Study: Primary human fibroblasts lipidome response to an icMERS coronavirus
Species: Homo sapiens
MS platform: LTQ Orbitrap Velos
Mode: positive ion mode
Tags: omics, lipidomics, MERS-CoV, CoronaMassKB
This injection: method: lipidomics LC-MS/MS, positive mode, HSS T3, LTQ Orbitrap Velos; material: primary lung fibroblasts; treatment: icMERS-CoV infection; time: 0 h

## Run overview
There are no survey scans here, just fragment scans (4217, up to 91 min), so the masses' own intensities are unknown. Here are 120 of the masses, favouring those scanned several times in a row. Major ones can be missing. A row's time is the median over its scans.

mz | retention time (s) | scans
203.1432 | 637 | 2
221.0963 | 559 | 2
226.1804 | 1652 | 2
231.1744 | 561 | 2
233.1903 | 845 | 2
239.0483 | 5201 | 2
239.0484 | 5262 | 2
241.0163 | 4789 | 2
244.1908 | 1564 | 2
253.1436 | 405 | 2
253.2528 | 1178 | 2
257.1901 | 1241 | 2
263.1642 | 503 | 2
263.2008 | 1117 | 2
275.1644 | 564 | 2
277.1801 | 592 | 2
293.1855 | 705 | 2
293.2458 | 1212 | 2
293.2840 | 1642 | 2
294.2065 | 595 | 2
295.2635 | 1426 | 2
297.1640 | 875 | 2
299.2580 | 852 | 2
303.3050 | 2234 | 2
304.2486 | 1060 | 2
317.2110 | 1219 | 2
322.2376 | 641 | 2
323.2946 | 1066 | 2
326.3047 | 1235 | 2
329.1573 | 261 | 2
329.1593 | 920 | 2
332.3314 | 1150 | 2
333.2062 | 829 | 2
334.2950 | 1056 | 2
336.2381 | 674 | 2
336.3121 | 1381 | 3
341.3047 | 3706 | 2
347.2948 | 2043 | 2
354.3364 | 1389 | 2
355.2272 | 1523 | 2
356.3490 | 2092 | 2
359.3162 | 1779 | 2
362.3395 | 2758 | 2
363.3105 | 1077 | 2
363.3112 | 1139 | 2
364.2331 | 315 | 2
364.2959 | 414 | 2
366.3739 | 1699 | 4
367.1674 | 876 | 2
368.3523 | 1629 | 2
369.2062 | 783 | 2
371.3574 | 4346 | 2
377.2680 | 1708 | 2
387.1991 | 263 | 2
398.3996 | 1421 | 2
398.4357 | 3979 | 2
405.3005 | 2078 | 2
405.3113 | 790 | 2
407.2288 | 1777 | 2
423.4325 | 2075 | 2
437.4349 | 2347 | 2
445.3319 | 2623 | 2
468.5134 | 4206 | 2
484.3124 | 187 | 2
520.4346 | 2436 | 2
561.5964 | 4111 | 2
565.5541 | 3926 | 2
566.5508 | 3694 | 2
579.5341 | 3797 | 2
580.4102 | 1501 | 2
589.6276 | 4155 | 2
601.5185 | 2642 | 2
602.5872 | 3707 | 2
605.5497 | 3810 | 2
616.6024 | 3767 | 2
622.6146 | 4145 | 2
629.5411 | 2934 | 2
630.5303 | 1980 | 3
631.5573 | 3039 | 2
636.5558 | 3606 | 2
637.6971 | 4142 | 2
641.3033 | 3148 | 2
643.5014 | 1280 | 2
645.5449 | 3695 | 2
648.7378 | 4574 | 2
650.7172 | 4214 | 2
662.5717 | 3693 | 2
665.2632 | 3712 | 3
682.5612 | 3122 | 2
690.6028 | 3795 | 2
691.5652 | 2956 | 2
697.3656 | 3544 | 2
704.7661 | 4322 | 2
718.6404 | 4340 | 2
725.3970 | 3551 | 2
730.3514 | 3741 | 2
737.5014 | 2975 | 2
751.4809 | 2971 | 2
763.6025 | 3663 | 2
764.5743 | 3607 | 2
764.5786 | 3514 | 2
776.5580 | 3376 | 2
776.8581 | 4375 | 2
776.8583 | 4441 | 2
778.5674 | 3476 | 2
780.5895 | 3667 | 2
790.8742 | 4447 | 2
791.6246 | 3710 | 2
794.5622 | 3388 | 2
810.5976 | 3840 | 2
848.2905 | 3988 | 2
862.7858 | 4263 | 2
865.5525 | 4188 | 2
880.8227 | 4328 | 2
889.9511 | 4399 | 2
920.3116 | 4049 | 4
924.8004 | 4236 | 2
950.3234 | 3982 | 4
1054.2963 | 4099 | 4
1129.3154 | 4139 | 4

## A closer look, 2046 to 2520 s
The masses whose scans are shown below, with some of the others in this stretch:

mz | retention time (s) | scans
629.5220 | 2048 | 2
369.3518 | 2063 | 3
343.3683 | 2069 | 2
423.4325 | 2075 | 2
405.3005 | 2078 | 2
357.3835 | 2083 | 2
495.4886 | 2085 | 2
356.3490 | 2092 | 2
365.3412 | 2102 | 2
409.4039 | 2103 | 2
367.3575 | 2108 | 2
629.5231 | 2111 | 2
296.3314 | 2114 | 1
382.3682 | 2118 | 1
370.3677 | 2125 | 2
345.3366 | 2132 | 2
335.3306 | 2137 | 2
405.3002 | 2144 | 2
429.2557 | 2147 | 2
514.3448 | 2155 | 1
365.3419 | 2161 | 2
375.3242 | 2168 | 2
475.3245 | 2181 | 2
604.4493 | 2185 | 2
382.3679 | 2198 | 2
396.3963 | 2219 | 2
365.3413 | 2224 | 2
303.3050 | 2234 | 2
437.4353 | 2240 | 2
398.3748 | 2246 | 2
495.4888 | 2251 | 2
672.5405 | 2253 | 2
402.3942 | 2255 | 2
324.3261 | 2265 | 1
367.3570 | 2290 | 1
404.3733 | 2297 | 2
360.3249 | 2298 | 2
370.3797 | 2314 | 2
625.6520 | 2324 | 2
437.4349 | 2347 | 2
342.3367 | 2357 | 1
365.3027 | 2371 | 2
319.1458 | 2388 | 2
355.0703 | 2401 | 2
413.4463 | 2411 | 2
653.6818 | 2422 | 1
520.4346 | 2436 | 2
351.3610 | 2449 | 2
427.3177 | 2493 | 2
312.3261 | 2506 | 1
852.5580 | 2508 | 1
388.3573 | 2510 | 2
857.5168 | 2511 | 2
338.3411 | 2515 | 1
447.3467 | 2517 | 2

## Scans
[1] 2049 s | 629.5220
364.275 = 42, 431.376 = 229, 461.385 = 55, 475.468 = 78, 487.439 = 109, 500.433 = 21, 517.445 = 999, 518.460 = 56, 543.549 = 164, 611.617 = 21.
Likely inorganic or metal-containing ion. This scan alone may not settle the call.

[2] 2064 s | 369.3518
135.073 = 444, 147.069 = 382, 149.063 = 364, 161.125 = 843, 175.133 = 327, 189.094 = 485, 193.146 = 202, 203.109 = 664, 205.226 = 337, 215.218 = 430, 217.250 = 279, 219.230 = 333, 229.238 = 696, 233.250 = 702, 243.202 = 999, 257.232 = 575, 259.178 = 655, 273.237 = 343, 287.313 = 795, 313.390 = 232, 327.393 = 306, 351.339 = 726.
Ion formula C27H45+; adduct and structure open. This scan alone may not settle the call. Some main peaks are unassigned, so the spectrum may be mixed.

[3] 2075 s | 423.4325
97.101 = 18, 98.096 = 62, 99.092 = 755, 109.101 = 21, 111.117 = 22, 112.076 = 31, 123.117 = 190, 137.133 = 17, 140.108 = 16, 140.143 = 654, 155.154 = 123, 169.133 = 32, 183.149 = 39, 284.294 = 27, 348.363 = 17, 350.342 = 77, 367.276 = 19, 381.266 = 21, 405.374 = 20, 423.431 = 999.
[M+H]+ of C27H54N2O; a weak lead is N-(2,2,6,6-tetramethylpiperidin-4-yl)octadecanamide, CCCCCCCCCCCCCCCCCC(=O)NC1CC(C)(C)NC(C)(C)C1 or something close to it.
Assigned peaks:
98.096 C6H12N+
99.092 C5H11N2+
112.076 C6H10NO+
123.117 C9H15+
140.143 C9H18N+
155.154 C9H19N2+
169.133 C9H17N2O+
183.149 C10H19N2O+
350.342 C23H44NO+ loss of C4H11N
423.431 C27H55N2O+ precursor

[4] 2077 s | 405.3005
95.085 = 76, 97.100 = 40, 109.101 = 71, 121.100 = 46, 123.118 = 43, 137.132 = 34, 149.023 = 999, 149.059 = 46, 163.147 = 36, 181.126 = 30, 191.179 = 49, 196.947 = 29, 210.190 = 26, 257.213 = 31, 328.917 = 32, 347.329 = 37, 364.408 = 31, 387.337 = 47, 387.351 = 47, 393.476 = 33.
Ion formula probably C25H41O4+. Likely class: Benzene and substituted derivatives. This scan alone may not settle the call.
Assigned peaks:
95.085 C7H11+
109.101 C8H13+
123.118 C9H15+
149.023 C8H5O3+
149.059 C9H9O2+
191.179 C14H23+

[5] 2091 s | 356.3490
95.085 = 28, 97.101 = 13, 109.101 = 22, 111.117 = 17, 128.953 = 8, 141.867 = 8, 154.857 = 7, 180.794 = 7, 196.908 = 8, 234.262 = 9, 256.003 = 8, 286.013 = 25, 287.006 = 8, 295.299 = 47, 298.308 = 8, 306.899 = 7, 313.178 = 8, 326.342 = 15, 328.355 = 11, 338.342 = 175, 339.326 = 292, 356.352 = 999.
Small ions: 111.117 C8H15+, 109.101 C8H13+, 95.085 C7H11+.

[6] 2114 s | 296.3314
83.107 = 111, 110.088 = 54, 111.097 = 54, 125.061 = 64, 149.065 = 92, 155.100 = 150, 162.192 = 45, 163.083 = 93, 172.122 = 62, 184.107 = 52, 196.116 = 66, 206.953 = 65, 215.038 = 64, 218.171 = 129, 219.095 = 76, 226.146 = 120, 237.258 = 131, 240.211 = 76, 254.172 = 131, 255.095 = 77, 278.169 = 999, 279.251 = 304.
Ion formula probably C20H42N+. Some main peaks are unassigned, so the spectrum may be mixed.

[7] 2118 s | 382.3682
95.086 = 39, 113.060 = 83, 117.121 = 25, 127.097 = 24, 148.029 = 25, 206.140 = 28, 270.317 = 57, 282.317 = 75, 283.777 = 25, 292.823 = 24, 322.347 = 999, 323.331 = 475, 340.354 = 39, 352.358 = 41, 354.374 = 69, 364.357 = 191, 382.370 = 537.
Likely formula C24H47NO2 ([M+H]+, ion C24H48NO2+).
Assigned peaks:
113.060 C6H9O2+
322.347 C22H44N+ loss of C2H4O2
323.331 C22H43O+ loss of C2H5NO
352.358 C23H46NO+ loss of CH2O
354.374 C23H48NO+ loss of CO
364.357 C24H46NO+ loss of H2O
382.370 C24H48NO2+ precursor

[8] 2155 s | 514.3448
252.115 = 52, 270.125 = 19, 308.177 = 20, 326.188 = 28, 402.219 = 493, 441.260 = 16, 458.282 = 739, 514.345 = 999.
Tentative formulas, best first: C31H49NO3P+ 0.18. Mass differences fit C4H8 to 458.282.

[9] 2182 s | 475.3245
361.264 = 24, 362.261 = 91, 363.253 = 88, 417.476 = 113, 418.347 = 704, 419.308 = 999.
Ion formula probably C29H46O3P+. The selected precursor is its M+2 isotope peak.

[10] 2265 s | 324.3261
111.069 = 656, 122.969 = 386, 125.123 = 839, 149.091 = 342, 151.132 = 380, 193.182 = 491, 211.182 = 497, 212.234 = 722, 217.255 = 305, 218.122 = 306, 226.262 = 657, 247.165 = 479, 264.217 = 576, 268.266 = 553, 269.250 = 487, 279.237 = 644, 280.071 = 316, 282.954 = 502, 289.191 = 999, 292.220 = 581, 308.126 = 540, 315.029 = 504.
Unassigned.

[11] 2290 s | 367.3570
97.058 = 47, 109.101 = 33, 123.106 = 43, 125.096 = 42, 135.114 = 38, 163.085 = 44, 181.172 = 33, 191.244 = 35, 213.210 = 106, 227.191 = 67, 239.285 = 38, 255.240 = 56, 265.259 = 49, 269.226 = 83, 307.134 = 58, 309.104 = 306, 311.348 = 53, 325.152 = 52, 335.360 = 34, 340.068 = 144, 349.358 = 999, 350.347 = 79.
Ion formula probably C24H47O2+. Some main peaks are unassigned, so the spectrum may be mixed.

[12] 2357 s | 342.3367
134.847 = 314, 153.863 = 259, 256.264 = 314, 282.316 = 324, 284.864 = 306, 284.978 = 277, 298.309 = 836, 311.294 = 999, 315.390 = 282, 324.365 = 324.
Ion formula C21H44NO2+; adduct and structure open.
Assigned peaks:
256.264 C16H34NO+ loss of C5H10O
282.316 C19H40N+ loss of C2H4O2
298.309 C19H40NO+ loss of C2H4O
311.294 C20H39O2+ loss of CH5N

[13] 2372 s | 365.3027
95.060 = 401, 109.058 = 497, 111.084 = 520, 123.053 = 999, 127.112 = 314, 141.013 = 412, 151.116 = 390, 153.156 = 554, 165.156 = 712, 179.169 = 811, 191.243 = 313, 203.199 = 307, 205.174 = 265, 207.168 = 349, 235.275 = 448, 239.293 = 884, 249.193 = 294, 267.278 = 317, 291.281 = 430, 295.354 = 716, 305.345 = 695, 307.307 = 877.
Small ions: 127.112 C8H15O+, 95.060 C5H7N2+.

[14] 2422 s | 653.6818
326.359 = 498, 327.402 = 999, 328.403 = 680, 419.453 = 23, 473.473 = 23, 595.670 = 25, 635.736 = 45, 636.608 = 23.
Ion formula probably C42H87N2O2+. The selected precursor is its M+2 isotope peak.

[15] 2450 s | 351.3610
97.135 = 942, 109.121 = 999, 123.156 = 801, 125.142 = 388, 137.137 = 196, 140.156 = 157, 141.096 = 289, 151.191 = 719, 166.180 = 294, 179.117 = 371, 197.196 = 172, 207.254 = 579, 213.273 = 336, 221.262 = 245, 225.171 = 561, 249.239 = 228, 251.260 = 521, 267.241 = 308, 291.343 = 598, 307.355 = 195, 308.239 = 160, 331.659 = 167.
Ion formula probably C24H47O+. This scan alone may not settle the call. Some main peaks are unassigned, so the spectrum may be mixed.

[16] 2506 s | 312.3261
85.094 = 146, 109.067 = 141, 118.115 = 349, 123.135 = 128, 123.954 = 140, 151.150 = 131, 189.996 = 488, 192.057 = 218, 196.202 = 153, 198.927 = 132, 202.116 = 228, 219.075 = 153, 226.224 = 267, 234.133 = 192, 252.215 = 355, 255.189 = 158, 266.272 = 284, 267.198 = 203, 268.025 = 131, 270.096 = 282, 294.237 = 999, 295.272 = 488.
Ion formula probably C20H42NO+. Some main peaks are unassigned, so the spectrum may be mixed.

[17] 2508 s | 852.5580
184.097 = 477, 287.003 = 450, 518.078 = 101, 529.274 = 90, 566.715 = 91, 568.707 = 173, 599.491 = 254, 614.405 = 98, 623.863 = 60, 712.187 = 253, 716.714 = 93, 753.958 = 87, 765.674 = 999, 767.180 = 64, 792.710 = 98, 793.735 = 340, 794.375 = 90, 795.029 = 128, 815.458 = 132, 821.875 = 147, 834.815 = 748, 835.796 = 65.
Ion formula probably C43H83NO13P+. Another ion of the same compound would help confirm this. Some main peaks are unassigned, so the spectrum may be mixed.

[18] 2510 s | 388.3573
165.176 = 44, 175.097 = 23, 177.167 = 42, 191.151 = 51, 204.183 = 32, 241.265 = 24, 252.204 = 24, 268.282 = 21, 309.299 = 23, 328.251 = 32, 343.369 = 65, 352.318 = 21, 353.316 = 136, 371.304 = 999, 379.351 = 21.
Ion formula probably C26H46NO+. This scan alone may not settle the call. Some main peaks are unassigned, so the spectrum may be mixed.

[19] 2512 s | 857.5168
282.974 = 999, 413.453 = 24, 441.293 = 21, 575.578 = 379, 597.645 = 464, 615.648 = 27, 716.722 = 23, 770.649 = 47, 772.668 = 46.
Ion formula C43H79NaO13P+; adduct and structure open. This scan alone may not settle the call.

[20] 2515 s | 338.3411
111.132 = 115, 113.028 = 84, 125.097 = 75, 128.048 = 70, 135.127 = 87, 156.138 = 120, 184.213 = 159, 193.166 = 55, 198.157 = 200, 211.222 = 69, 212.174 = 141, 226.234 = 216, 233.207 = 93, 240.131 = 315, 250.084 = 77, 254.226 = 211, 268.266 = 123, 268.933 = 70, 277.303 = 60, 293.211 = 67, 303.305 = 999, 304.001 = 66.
Ion formula probably C22H44NO+. Some main peaks are unassigned, so the spectrum may be mixed.

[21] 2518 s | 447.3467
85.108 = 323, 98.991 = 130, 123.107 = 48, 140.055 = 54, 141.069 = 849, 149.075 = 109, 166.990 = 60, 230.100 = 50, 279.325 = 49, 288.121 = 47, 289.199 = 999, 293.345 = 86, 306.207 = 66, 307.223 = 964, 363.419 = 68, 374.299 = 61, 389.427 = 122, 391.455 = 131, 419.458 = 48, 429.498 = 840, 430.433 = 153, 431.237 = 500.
Ion formula probably C28H47O4+. Some main peaks are unassigned, so the spectrum may be mixed.

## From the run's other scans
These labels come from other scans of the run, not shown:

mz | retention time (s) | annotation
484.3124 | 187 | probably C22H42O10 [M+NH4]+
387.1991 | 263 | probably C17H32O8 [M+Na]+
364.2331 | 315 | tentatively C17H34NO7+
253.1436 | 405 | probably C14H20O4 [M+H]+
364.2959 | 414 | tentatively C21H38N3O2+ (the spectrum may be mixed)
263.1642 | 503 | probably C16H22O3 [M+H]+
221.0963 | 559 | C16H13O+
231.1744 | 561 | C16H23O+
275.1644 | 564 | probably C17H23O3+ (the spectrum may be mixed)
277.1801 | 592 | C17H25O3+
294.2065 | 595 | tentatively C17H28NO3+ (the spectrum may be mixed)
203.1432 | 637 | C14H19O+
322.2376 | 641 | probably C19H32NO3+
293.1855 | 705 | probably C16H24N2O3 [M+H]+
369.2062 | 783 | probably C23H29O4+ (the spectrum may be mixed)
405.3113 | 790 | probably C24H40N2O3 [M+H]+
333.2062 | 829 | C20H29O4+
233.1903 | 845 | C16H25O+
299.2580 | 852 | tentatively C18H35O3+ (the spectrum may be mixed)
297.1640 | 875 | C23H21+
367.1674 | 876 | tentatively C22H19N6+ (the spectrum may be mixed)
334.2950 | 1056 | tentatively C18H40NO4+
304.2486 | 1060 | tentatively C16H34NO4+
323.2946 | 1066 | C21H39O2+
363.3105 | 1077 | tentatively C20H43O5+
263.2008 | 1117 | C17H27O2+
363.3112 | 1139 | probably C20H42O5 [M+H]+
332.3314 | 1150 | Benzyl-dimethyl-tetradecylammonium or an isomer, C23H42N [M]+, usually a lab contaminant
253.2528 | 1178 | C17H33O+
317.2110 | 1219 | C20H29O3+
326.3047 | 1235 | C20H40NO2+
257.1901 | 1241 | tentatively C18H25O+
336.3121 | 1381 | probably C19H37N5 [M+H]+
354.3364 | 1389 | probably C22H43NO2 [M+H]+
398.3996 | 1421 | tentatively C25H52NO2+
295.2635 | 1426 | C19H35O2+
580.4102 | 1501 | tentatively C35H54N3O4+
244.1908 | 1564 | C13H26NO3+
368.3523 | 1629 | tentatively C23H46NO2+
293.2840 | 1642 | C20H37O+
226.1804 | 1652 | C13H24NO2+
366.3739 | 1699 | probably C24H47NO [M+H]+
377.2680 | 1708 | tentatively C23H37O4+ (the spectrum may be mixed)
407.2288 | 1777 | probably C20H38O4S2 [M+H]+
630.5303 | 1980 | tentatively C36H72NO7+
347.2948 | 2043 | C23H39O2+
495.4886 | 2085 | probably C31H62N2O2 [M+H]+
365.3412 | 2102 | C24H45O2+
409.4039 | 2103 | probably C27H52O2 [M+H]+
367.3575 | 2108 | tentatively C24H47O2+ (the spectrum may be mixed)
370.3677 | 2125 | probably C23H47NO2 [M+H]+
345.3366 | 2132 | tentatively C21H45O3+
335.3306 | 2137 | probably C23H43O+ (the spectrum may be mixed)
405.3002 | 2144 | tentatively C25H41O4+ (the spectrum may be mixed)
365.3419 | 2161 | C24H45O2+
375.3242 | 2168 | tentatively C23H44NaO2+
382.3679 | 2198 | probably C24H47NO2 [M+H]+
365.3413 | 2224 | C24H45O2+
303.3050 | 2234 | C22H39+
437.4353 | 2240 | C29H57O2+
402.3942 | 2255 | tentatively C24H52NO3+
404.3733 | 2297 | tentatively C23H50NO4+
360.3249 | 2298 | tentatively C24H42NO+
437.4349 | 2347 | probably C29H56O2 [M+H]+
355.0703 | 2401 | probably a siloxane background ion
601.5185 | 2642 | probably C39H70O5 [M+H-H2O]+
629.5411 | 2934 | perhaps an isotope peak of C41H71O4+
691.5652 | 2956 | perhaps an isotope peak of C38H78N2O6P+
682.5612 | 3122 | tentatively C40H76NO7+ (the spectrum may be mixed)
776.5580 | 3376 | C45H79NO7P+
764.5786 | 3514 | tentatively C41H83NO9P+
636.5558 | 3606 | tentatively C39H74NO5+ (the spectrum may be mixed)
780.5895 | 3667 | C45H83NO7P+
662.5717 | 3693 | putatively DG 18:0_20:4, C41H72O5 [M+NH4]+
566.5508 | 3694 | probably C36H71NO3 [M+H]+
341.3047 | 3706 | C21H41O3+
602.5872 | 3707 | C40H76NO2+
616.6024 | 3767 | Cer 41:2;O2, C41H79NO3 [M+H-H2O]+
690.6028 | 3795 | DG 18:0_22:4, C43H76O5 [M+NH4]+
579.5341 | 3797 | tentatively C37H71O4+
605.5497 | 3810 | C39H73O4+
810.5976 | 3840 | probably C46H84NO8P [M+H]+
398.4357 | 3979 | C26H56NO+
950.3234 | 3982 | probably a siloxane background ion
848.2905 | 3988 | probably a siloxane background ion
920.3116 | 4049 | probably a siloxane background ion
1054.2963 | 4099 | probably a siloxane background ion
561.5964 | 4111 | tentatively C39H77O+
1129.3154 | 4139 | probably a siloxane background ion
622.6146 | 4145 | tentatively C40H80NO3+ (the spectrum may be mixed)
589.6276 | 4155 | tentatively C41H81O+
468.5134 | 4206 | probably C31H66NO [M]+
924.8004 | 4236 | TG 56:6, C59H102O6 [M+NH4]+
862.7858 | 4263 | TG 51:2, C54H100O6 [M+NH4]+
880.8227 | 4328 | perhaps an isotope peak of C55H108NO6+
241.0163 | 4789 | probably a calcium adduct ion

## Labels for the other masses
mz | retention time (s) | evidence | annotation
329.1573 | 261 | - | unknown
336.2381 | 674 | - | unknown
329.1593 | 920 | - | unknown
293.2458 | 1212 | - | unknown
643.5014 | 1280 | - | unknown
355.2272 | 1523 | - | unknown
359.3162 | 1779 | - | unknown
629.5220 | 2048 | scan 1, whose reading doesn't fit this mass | unknown
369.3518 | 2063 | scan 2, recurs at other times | probably C27H45+ (the spectrum may be mixed) (perhaps background, or a peak's tail)
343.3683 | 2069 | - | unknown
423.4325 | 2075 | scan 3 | tentatively N-(2,2,6,6-tetramethylpiperidin-4-yl)octadecanamide or an isomer, C27H54N2O [M+H]+, usually a lab contaminant
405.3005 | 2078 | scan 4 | tentatively C25H41O4+
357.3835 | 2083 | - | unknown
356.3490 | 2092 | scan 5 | unknown
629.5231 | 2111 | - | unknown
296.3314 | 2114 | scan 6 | tentatively C20H42N+ (the spectrum may be mixed)
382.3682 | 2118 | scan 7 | probably C24H47NO2 [M+H]+
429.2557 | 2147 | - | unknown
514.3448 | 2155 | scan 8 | unknown
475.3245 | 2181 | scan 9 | perhaps an isotope peak of C29H46O3P+
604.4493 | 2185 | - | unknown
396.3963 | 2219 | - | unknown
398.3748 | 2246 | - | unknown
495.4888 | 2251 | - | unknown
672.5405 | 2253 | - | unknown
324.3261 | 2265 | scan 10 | unknown
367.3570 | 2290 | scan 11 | tentatively C24H47O2+ (the spectrum may be mixed)
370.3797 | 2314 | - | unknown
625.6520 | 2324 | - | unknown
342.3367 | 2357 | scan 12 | C21H44NO2+
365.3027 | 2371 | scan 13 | unknown
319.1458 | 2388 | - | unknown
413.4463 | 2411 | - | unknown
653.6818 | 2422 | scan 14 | perhaps an isotope peak of C42H87N2O2+
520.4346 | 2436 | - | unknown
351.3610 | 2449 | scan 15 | tentatively C24H47O+ (the spectrum may be mixed)
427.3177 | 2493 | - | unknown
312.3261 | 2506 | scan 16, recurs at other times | tentatively C20H42NO+ (the spectrum may be mixed) (perhaps background, or a peak's tail)
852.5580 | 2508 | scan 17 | tentatively C43H83NO13P+ (the spectrum may be mixed)
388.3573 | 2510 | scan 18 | tentatively C26H46NO+ (the spectrum may be mixed)
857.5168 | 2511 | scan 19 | probably C43H79NaO13P+
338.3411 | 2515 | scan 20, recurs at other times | tentatively C22H44NO+ (the spectrum may be mixed) (perhaps background, or a peak's tail)
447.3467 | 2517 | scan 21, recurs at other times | tentatively C28H47O4+ (the spectrum may be mixed) (perhaps background, or a peak's tail)
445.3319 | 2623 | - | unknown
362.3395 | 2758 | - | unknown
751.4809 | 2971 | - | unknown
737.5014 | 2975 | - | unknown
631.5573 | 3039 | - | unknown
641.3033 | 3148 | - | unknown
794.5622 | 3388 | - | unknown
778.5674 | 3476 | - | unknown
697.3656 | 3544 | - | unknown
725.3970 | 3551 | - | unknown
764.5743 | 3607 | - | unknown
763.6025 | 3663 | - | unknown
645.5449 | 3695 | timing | probably [M+H]+ of the molecule that gives 662.5717 (putatively DG 18:0_20:4)
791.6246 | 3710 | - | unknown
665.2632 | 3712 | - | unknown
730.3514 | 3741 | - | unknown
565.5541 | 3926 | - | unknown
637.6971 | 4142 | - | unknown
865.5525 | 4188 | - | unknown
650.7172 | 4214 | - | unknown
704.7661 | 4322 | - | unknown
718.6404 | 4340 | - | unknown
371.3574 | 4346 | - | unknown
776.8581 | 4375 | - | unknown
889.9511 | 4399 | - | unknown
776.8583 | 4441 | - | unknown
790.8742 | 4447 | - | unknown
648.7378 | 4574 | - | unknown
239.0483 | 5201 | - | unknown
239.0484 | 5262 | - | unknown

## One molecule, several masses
- At 3693 s, 2 masses probably come from one molecule, putatively DG 18:0_20:4 (C41H72O5): 662.5717 [M+NH4]+ and 645.5449 [M+H]+.